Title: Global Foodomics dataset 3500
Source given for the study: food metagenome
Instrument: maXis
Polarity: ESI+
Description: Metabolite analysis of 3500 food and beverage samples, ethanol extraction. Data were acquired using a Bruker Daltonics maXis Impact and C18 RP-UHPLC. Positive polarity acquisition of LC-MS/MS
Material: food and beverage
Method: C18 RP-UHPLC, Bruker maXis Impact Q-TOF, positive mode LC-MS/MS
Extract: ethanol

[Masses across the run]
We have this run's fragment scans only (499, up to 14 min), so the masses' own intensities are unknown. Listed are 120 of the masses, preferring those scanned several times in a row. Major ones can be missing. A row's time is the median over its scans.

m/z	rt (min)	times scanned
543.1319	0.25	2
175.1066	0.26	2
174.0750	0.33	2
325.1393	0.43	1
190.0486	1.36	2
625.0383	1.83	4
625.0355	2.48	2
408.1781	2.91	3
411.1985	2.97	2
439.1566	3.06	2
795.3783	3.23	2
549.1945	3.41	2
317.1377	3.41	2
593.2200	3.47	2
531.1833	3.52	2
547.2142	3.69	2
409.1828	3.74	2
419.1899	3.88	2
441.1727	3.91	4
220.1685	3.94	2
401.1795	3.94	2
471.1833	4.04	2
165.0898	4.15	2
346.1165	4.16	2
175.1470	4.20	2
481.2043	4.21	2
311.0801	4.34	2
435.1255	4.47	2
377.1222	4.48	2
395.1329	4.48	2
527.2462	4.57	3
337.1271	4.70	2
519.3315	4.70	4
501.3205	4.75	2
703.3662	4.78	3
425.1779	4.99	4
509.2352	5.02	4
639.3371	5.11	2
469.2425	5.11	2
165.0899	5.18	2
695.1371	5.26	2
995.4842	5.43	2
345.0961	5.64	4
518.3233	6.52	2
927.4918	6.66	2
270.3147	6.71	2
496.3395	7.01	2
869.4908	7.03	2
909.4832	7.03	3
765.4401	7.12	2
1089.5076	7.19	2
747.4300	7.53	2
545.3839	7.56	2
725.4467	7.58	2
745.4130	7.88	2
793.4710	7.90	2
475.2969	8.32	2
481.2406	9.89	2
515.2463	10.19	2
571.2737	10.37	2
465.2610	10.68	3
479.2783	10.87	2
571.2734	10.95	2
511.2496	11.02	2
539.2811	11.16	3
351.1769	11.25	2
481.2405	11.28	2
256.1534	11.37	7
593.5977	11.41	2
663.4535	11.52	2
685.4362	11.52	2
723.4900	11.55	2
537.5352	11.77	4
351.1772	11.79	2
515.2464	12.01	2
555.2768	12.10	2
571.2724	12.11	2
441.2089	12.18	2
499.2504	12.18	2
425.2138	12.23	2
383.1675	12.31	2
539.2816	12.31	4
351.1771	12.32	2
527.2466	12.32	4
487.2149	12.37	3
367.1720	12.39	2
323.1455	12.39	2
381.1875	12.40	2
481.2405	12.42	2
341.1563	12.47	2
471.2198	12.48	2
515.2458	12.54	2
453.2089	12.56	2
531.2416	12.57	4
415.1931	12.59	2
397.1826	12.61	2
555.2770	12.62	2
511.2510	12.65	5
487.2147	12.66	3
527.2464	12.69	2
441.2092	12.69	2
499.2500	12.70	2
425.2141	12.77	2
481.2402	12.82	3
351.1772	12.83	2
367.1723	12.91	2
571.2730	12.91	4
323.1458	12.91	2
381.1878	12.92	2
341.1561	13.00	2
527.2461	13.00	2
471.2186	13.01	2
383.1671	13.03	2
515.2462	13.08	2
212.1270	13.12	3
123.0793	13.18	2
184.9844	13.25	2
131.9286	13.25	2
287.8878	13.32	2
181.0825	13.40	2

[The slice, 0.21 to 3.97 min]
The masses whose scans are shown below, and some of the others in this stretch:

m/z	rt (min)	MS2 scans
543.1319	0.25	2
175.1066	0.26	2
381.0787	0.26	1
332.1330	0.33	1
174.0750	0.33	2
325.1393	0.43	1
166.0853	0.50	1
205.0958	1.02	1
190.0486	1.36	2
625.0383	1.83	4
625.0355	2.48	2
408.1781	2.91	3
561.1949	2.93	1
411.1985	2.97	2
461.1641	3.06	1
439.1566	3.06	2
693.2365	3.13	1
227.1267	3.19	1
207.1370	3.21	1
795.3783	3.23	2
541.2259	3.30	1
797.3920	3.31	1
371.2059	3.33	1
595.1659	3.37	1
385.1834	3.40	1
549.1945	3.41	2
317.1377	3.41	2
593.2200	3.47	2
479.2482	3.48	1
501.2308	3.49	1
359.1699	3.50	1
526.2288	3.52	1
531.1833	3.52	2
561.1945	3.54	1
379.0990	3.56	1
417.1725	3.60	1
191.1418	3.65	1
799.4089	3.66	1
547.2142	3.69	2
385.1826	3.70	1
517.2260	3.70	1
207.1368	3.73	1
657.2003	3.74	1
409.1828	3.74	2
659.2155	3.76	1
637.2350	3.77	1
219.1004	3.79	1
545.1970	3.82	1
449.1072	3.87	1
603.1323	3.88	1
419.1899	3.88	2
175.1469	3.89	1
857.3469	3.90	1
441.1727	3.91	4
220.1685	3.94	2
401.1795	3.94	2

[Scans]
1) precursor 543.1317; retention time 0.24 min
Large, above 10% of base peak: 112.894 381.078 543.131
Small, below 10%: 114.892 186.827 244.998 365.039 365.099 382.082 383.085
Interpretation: Ion formula C21H28NaO15+; adduct and structure open. A better scan would help confirm this.

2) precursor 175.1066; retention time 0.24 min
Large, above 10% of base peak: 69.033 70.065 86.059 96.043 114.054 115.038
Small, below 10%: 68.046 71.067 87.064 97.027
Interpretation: Ion formula C7H15N2O3+; adduct and structure open. (p = 0.98).
Annotated peaks: 69.033: C4H5O+; 70.065: C4H8N+; 86.059: C4H8NO+; 96.043: C5H6NO+; 114.054: C5H8NO2+; 115.038: C5H7O3+

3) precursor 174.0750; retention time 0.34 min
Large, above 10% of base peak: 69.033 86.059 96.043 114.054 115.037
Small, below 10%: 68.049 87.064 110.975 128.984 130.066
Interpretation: C7H12NO4+; most likely C7H11NO4 as [M+H]+. No structure assigned. (p = 0.91).
Annotated peaks: 68.049: C4H6N+; 69.033: C4H5O+; 86.059: C4H8NO+; 96.043: C5H6NO+; 114.054: C5H8NO2+; 115.037: C5H7O3+

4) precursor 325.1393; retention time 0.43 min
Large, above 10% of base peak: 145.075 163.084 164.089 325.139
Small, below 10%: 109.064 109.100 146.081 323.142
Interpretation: C15H21N2O6+; most likely C15H20N2O6 as [M+H]+. No structure assigned. (p = 0.98). Likely class: Organooxygen compounds.
Annotated peaks: 109.064: C7H9O+; 109.100: C8H13+; 145.075: C9H9N2+; 163.084: C9H11N2O+; 325.139: C15H21N2O6+ precursor
Chance of each structure for C15H20N2O6 [M+H]+: 0.14 Cc1ccc2nc(COC3OC(CO)C(O)C(O)C3O)[nH]c2c1 (in silico); 0.86 something else

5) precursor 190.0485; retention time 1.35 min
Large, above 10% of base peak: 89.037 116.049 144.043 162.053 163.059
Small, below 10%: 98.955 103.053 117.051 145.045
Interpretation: Likely Kynurenic acid, O=C(O)c1cc(=O)c2ccccc2[nH]1 (C10H7NO3, [M+H]+). (p = 0.78). Likely class: Quinolines and derivatives.
Annotated peaks: 89.037: C7H5+; 116.049: C8H6N+; 144.043: C9H6NO+; 162.053: C9H8NO2+
Chance of each structure for C10H7NO3 [M+H]+: 0.78 Kynurenic acid, O=C(O)c1cc(=O)c2ccccc2[nH]1; 0.05 8-hydroxy-2-quinolinecarboxylic acid, O=C(O)c1ccc2cccc(O)c2n1; 0.17 something else

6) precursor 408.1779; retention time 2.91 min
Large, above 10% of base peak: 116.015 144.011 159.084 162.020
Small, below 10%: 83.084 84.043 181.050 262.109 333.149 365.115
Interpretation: C16H30N3O7S+; most likely C16H29N3O7S as [M+H]+. No structure assigned. (p = 0.96). Likely class: Carboxylic acids and derivatives.
Annotated peaks: 83.084: C6H11+; 84.043: C4H6NO+; 116.015: C4H6NOS+; 144.011: C5H6NO2S+; 159.084: C8H15OS+; 162.020: C5H8NO3S+; 262.109: C11H20NO4S+

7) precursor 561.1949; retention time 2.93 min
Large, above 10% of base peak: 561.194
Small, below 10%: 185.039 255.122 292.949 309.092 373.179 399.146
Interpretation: Ion formula C26H34NaO12+; adduct and structure open. (p = 0.92).
Annotated peaks: 185.039: C6H10NaO5+; 255.122: C13H19O5+; 561.194: C26H34NaO12+ precursor
Chance of each structure for C26H34O12 [M+Na]+: 0.13 Diosbulbinoside F, COC(=O)C1CC(O)CC2C1=C(OC1OC(CO)C(O)C(O)C1O)CC1C(=O)OC(c3ccoc3)CC12C; 0.09 COc1cc(C(O)C2COC(c3ccc(OC4OC(CO)C(O)C(O)C4O)c(OC)c3)C2CO)ccc1O; 0.78 something else

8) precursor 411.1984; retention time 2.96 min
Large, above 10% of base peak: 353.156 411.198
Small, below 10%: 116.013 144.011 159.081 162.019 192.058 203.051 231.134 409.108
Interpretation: Precursor loses C6H12O6 to 231.134.

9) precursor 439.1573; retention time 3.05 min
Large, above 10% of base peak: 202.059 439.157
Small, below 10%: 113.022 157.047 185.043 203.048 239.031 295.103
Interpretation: Tentative composition C19H28NaO10+. A better scan would help confirm this. (p = 0.69).
Annotated peaks: 113.022: C5H5O3+; 185.043: C8H9O5+; 295.103: C11H19O9+; 439.157: C19H28NaO10+ precursor
Chance of each structure for C19H28O10 [M+Na]+: 0.13 COc1cc(C=CCO)ccc1OC(CO)COC1OC(CO)C(O)C(O)C1O; 0.87 something else

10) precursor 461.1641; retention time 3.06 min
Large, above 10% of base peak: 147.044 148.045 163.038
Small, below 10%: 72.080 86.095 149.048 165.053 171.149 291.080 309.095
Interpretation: C20H29O12+; most likely C20H28O12 as [M+H]+. No structure assigned. (p = 0.98). Likely class: Fatty Acyls.
Annotated peaks: 147.044: C9H7O2+; 163.038: C9H7O3+; 165.053: C9H9O3+; 309.095: C15H17O7+
Chance of each structure for C20H28O12 [M+H]+: 0.21 O=C(C=Cc1ccc(O)cc1)OCC1OC(OCC(O)C(O)C(O)CO)C(O)C(O)C1O (in silico); 0.79 something else

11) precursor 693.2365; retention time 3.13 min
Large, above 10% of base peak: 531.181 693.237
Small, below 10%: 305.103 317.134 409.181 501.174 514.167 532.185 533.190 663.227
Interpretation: Precursor loses CH2O to 663.227, C6H10O5 to 531.181. Tentative formulas, best first: C31H42NaO16+, score 0.12.

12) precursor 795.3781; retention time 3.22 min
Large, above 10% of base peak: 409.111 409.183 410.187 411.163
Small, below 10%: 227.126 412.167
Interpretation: Tentative composition C38H60NaO16+. Another ion of the same compound would help confirm this. (p = 0.82).
Annotated peaks: 227.126: C12H19O4+

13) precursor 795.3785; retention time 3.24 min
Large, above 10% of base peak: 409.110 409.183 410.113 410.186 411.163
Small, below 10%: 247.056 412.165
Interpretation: Tentative composition C38H60NaO16+. Another ion of the same compound would help confirm this. (p = 0.80)

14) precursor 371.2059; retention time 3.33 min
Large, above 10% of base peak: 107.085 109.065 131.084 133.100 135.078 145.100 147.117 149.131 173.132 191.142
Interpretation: Ion formula C19H31O7+; adduct and structure open. (p = 1.00).
Annotated peaks: 107.085: C8H11+; 109.065: C7H9O+; 131.084: C10H11+; 133.100: C10H13+; 135.078: C9H11O+; 145.100: C11H13+; 147.117: C11H15+; 149.131: C11H17+; 173.132: C13H17+; 191.142: C13H19O+

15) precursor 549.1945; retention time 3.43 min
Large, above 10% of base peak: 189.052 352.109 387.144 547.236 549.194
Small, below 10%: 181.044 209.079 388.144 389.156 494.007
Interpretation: Tentative composition C25H34NaO12+. Another ion of the same compound would help confirm this. (p = 0.82).
Annotated peaks: 181.044: C7H10NaO4+; 549.194: C25H34NaO12+ precursor

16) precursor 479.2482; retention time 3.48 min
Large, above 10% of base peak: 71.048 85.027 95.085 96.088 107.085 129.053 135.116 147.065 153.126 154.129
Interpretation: C22H39O11+; most likely C22H38O11 as [M+H]+. No structure assigned. (p = 0.70).
Annotated peaks: 71.048: C4H7O+; 85.027: C4H5O2+; 95.085: C7H11+; 107.085: C8H11+; 129.053: C6H9O3+; 135.116: C10H15+; 147.065: C6H11O4+; 153.126: C10H17O+

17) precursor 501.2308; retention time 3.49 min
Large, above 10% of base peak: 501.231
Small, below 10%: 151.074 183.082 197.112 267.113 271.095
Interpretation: Elutes with scan 16, and the two masses fit one molecule, C22H38O11, as [M+H]+ there and [M+Na]+ here. The ion is then C22H38NaO11+.
Annotated peaks: 151.074: C9H11O2+; 197.112: C9H18NaO3+; 501.231: C22H38NaO11+ precursor

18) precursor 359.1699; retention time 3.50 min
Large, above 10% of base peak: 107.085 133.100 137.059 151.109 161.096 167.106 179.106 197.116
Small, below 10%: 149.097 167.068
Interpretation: C17H27O8+; most likely C17H26O8 as [M+H]+. No structure assigned. (p = 0.95).
Annotated peaks: 107.085: C8H11+; 133.100: C10H13+; 151.109: C10H15O+; 161.096: C11H13O+; 167.068: C9H11O3+; 167.106: C10H15O2+; 179.106: C11H15O2+; 197.116: C11H17O3+

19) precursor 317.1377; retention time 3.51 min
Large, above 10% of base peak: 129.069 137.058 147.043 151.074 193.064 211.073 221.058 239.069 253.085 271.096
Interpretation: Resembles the [M+H-H2O]+ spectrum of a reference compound (CC(=O)OC1CCC(C)C2(C)C(OC(C)=O)c3c(C)coc3C(=O)C12, m/z 331.1540); the precursor differs by -CH2. Ion formula C18H21O5+. The formula is firmer than the structure.
Annotated peaks: 129.069: C10H9+; 147.043: C9H7O2+; 151.074: C9H11O2+; 211.073: C14H11O2+; 221.058: C15H9O2+; 239.069: C15H11O3+; 253.085: C16H13O3+; 271.096: C16H15O4+

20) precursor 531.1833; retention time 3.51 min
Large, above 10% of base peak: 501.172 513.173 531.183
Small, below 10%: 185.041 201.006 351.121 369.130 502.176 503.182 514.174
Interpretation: Tentatively Clemastanin A, COc1cc(C2Oc3c(OC4OC(CO)C(O)C(O)C4O)cc(CCCO)cc3C2CO)ccc1O or a related isomer (C25H32O11, [M+Na]+). (p = 0.52).
Annotated peaks: 501.172: C24H30NaO10+; 503.182: C24H32NaO10+; 513.173: C25H30NaO10+; 531.183: C25H32NaO11+ precursor
Chance of each structure for C25H32O11 [M+Na]+: 0.06 Clemastanin A, COc1cc(C2Oc3c(OC4OC(CO)C(O)C(O)C4O)cc(CCCO)cc3C2CO)ccc1O; 0.05 Massonianoside D, COc1cc(C2Oc3c(O)cc(CCCO)cc3C2CO)ccc1OC1OC(CO)C(O)C(O)C1O; 0.89 something else

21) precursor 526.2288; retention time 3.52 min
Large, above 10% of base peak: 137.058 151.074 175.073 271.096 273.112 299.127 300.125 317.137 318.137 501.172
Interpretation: Appears at about the same time as scan 20, and the two masses fit one molecule, C25H32O11, as [M+Na]+ there and [M+NH4]+ here. So this ion is probably C25H36NO11+.
Annotated peaks: 151.074: C9H11O2+; 175.073: C11H11O2+; 271.096: C16H15O4+; 273.112: C16H17O4+; 299.127: C18H19O4+; 300.125: C10H22NO9+; 317.137: C18H21O5+; 318.137: C10H24NO10+

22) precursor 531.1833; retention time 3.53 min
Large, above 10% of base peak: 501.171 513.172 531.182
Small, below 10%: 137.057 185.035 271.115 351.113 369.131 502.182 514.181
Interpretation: Tentatively Clemastanin A, COc1cc(C2Oc3c(OC4OC(CO)C(O)C(O)C4O)cc(CCCO)cc3C2CO)ccc1O or a related isomer (C25H32O11, [M+Na]+). (p = 0.52).
Annotated peaks: 501.171: C24H30NaO10+; 513.172: C25H30NaO10+; 531.182: C25H32NaO11+ precursor
Chance of each structure for C25H32O11 [M+Na]+: 0.06 Clemastanin A, COc1cc(C2Oc3c(OC4OC(CO)C(O)C(O)C4O)cc(CCCO)cc3C2CO)ccc1O; 0.05 Massonianoside D, COc1cc(C2Oc3c(O)cc(CCCO)cc3C2CO)ccc1OC1OC(CO)C(O)C(O)C1O; 0.89 something else

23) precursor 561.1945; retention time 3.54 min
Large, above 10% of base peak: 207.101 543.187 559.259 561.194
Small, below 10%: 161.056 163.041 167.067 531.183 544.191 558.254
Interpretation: Tentative composition C26H34NaO12+. A better scan would help confirm this. (p = 0.89).
Annotated peaks: 161.056: C8H10NaO2+; 207.101: C12H15O3+; 531.183: C25H32NaO11+; 561.194: C26H34NaO12+ precursor

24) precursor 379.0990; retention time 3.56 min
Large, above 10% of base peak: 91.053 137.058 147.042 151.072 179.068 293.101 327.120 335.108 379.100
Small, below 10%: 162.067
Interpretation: C16H20NaO9+; most likely C16H20O9 as [M+Na]+. No structure assigned. A better scan would help confirm this. (p = 0.77).
Annotated peaks: 91.053: C7H7+; 151.072: C7H12NaO2+; 293.101: C15H17O6+; 335.108: C15H20NaO7+; 379.100: C16H20NaO9+ precursor
Chance of each structure for C16H20O9 [M+Na]+: 0.29 O=C(O)CC(=O)OCC1OC(OCc2ccccc2)C(O)C(O)C1O; 0.04 Cc1ccc(OC2OC(COC(=O)CC(=O)O)C(O)C(O)C2O)cc1 (in silico); 0.67 something else

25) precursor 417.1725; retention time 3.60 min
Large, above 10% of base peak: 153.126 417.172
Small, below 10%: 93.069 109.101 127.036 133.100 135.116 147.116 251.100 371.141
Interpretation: Tentative composition C19H29O10+. A better scan would help confirm this. (p = 0.73).
Annotated peaks: 93.069: C7H9+; 109.101: C8H13+; 127.036: C6H7O3+; 133.100: C10H13+; 135.116: C10H15+; 147.116: C11H15+; 153.126: C10H17O+; 417.172: C19H29O10+ precursor
Chance of each structure for C19H28O10 [M+H]+: 0.10 Phenylethyl primeveroside, OC1COC(OCC2OC(OCCc3ccccc3)C(O)C(O)C2O)C(O)C1O; 0.90 something else

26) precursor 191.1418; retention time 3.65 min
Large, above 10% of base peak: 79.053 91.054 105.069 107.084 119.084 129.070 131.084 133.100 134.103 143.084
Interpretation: Ion formula C13H19O+; adduct and structure open. (p = 1.00).
Annotated peaks: 79.053: C6H7+; 91.054: C7H7+; 105.069: C8H9+; 107.084: C8H11+; 119.084: C9H11+; 129.070: C10H9+; 131.084: C10H11+; 133.100: C10H13+; 143.084: C11H11+

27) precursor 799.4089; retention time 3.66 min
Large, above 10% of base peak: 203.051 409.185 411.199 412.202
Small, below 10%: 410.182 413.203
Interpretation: Tentative composition C38H64NaO16+. (p = 0.73)

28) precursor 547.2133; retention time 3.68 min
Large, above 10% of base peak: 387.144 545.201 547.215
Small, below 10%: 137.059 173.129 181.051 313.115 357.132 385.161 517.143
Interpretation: C26H36NaO11+; most likely C26H36O11 as [M+Na]+. No structure assigned. A better scan would help confirm this. (p = 0.91).
Annotated peaks: 387.144: C21H23O7+; 547.215: C26H36NaO11+ precursor
Chance of each structure for C26H36O11 [M+Na]+: 0.10 Gibberellin A38 glucosyl ester, C=C1CC23CC1(O)CCC2C12CCC(O)C(C)(C(=O)OC1)C2C3C(=O)OC1OC(CO)C(O)C(O)C1O; 0.03 Secoisolariciresinol monoglucoside, COc1cc(CC(CO)C(COC2OC(CO)C(O)C(O)C2O)Cc2ccc(O)c(OC)c2)ccc1O; 0.87 something else

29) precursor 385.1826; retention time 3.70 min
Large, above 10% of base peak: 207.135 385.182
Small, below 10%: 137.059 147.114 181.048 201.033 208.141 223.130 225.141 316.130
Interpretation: Ion formula C19H29O8+; adduct and structure open. A better scan would help confirm this. (p = 0.92).
Annotated peaks: 147.114: C11H15+; 181.048: C9H9O4+; 207.135: C13H19O2+; 223.130: C13H19O3+; 385.182: C19H29O8+ precursor

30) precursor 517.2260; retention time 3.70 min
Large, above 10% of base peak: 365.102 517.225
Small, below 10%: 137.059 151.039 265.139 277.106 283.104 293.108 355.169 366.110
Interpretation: C22H38NaO12+; most likely C22H38O12 as [M+Na]+. No structure assigned. (p = 0.91).
Annotated peaks: 151.039: C8H7O3+; 277.106: C15H17O5+; 355.169: C16H28NaO7+; 517.225: C22H38NaO12+ precursor

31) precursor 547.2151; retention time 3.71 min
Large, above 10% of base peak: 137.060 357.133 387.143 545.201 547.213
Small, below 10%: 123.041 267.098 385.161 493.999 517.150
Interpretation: Ion formula C26H36NaO11+; adduct and structure open. A better scan would help confirm this.

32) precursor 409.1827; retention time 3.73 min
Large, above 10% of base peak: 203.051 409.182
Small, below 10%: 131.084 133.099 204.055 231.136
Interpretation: C19H30NaO8+; most likely C19H30O8 as [M+Na]+. No structure assigned. (p = 0.83).
Chance of each structure for C19H30O8 [M+Na]+: 0.13 Citroside A, CC(=O)C=C=C1C(C)(C)CC(O)CC1(C)OC1OC(CO)C(O)C(O)C1O; 0.87 something else

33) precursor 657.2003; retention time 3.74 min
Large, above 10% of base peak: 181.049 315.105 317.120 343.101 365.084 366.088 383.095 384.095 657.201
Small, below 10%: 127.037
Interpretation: C27H38NaO17+; most likely C27H38O17 as [M+Na]+. No structure assigned. (p = 0.91).
Annotated peaks: 181.049: C9H9O4+; 657.201: C27H38NaO17+ precursor

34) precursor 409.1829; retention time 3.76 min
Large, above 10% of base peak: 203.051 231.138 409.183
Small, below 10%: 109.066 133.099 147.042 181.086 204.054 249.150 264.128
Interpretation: C19H30NaO8+; most likely C19H30O8 as [M+Na]+. No structure assigned. (p = 0.76).
Annotated peaks: 181.086: C10H13O3+; 231.138: C15H19O2+; 409.183: C19H30NaO8+ precursor
Chance of each structure for C19H30O8 [M+Na]+: 0.13 Citroside A, CC(=O)C=C=C1C(C)(C)CC(O)CC1(C)OC1OC(CO)C(O)C(O)C1O; 0.87 something else

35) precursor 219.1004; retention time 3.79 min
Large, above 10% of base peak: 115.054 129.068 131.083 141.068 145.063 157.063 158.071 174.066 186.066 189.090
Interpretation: Ion formula C13H15O3+; adduct and structure open. (p = 1.00).
Annotated peaks: 115.054: C9H7+; 129.068: C10H9+; 131.083: C10H11+; 141.068: C11H9+; 145.063: C10H9O+; 157.063: C11H9O+; 189.090: C12H13O2+
Chance of each structure for C13H16O4 [M+H-H2O]+: 0.23 COc1cc(C2OCC3COCC32)ccc1O; 0.09 COc1ccc(C2OCC3COCC32)cc1O; 0.04 COc1cc(C23COCC2COC3)ccc1O; 0.64 something else

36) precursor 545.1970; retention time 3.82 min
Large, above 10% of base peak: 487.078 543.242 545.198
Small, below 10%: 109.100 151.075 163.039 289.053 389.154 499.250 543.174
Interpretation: Tentative composition C26H34NaO11+. A better scan would help confirm this. (p = 0.77).
Annotated peaks: 151.075: C9H11O2+; 163.039: C9H7O3+; 545.198: C26H34NaO11+ precursor

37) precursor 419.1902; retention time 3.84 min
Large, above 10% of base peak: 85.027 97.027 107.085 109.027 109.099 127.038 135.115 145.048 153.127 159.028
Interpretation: C19H31O10+; most likely C19H30O10 as [M+H]+. No structure assigned. (p = 0.74).
Annotated peaks: 85.027: C4H5O2+; 97.027: C5H5O2+; 107.085: C8H11+; 109.027: C6H5O2+; 109.099: C8H13+; 127.038: C6H7O3+; 135.115: C10H15+; 145.048: C6H9O4+; 153.127: C10H17O+; 159.028: C6H7O5+
Chance of each structure for C19H30O10 [M+H]+: 0.13 CC(C)C1=CC(OC2OC(COC(=O)CC(=O)O)C(O)C(O)C2O)C(C)(O)CC1; 0.05 CC(C)C1=C(OC2OC(COC(=O)CC(=O)O)C(O)C(O)C2O)CC(C)(O)CC1; 0.82 something else

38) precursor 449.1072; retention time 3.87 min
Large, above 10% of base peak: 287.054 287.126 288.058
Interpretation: Ion formula C21H21O11+; adduct and structure open. (p = 0.97).
Annotated peaks: 287.054: C15H11O6+; 287.126: C17H19O4+

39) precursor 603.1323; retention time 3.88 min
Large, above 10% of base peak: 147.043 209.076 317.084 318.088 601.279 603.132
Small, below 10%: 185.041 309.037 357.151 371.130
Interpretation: Tentative composition C26H28NaO15+. (p = 0.58).
Annotated peaks: 147.043: C9H7O2+; 603.132: C26H28NaO15+ precursor

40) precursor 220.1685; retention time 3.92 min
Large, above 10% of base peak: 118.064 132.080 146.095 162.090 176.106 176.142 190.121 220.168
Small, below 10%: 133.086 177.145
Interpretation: C14H22NO+; most likely C14H21NO as [M+H]+. No structure assigned. (p = 0.97).
Annotated peaks: 118.064: C8H8N+; 132.080: C9H10N+; 146.095: C10H12N+; 162.090: C10H12NO+; 176.106: C11H14NO+; 176.142: C12H18N+; 190.121: C12H16NO+; 220.168: C14H22NO+ precursor
Chance of each structure for C14H21NO [M+H]+: 0.14 4-(4-butylphenyl)morpholine, CCCCc1ccc(N2CCOCC2)cc1; 0.05 4-[4-(2-methylpropyl)phenyl]morpholine, CC(C)Cc1ccc(N2CCOCC2)cc1; 0.04 4-[3-(2-methylpropyl)phenyl]morpholine, CC(C)Cc1cccc(N2CCOCC2)c1; 0.77 something else

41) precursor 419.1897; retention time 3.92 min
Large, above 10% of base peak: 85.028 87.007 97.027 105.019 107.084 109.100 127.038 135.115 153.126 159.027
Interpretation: C19H31O10+; most likely C19H30O10 as [M+H]+. No structure assigned. (p = 0.74).
Annotated peaks: 85.028: C4H5O2+; 87.007: C3H3O3+; 97.027: C5H5O2+; 105.019: C3H5O4+; 107.084: C8H11+; 109.100: C8H13+; 127.038: C6H7O3+; 135.115: C10H15+; 153.126: C10H17O+; 159.027: C6H7O5+
Chance of each structure for C19H30O10 [M+H]+: 0.13 CC(C)C1=CC(OC2OC(COC(=O)CC(=O)O)C(O)C(O)C2O)C(C)(O)CC1; 0.05 CC(C)C1=C(OC2OC(COC(=O)CC(=O)O)C(O)C(O)C2O)CC(C)(O)CC1; 0.82 something else

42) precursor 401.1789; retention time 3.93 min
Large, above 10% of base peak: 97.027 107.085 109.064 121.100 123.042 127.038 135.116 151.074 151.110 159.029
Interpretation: C19H29O9+; most likely C19H28O9 as [M+H]+. No structure assigned. (p = 0.85).
Annotated peaks: 97.027: C5H5O2+; 107.085: C8H11+; 109.064: C7H9O+; 121.100: C9H13+; 127.038: C6H7O3+; 135.116: C10H15+; 151.074: C9H11O2+; 151.110: C10H15O+; 159.029: C6H7O5+

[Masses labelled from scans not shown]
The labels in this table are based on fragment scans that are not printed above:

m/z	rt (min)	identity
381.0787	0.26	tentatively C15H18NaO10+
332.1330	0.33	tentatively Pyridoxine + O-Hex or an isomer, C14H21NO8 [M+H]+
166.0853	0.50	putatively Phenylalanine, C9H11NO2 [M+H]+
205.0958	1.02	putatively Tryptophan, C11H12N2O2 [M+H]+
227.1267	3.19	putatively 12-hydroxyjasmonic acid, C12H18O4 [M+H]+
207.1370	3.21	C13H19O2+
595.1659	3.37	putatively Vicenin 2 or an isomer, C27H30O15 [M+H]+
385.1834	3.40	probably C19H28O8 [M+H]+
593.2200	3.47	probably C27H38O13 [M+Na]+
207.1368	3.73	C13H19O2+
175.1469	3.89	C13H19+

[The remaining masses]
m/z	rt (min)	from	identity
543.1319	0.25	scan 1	probably C21H28NaO15+
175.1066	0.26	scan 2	C7H15N2O3+
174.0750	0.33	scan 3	probably C7H11NO4 [M+H]+
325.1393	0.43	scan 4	probably C15H20N2O6 [M+H]+
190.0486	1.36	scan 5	likely Kynurenic acid, C10H7NO3 [M+H]+
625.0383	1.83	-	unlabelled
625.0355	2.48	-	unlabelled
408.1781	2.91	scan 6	probably C16H29N3O7S [M+H]+
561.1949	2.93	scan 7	C26H34NaO12+
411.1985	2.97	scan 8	unlabelled
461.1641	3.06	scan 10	probably C20H28O12 [M+H]+
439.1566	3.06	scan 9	tentatively C19H28NaO10+
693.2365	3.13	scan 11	unlabelled
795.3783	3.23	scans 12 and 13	tentatively C38H60NaO16+
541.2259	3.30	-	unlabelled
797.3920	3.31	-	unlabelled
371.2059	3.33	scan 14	C19H31O7+
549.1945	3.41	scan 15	tentatively C25H34NaO12+
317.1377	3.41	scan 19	C18H21O5+
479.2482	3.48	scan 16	probably C22H38O11 [M+H]+
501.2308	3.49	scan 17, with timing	probably [M+Na]+ of the molecule that gives 479.2482 (C22H38O11)
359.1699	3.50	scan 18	probably C17H26O8 [M+H]+
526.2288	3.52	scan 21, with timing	probably [M+NH4]+ of the molecule that gives 531.1833 (tentatively Clemastanin A or an isomer)
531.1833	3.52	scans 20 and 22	tentatively Clemastanin A or an isomer, C25H32O11 [M+Na]+
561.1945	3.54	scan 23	tentatively C26H34NaO12+
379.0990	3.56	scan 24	probably C16H20O9 [M+Na]+
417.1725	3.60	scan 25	tentatively C19H29O10+
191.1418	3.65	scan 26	C13H19O+
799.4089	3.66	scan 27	tentatively C38H64NaO16+
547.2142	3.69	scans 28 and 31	probably C26H36O11 [M+Na]+
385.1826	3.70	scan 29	probably C19H29O8+
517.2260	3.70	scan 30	probably C22H38O12 [M+Na]+
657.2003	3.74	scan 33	probably C27H38O17 [M+Na]+
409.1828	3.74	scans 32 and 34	probably C19H30O8 [M+Na]+
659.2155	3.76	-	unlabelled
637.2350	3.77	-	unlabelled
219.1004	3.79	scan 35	C13H15O3+
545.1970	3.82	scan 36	tentatively C26H34NaO11+
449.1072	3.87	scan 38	C21H21O11+
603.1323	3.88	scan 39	tentatively C26H28NaO15+
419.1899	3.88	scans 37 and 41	probably C19H30O10 [M+H]+
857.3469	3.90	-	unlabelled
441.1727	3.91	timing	probably [M+Na]+ of the molecule that gives 419.1899 (C19H30O10)
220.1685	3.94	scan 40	probably C14H21NO [M+H]+
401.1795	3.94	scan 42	probably C19H28O9 [M+H]+

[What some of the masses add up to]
- At 3.48 min, 2 masses probably come from one molecule, C22H38O11: 479.2482 [M+H]+ and 501.2308 [M+Na]+.
- At 3.52 min, 2 masses probably come from one molecule, tentatively Clemastanin A or an isomer (C25H32O11): 531.1833 [M+Na]+ and 526.2288 [M+NH4]+.
- At 3.88 min, 2 masses probably come from one molecule, C19H30O10: 419.1899 [M+H]+ and 441.1727 [M+Na]+.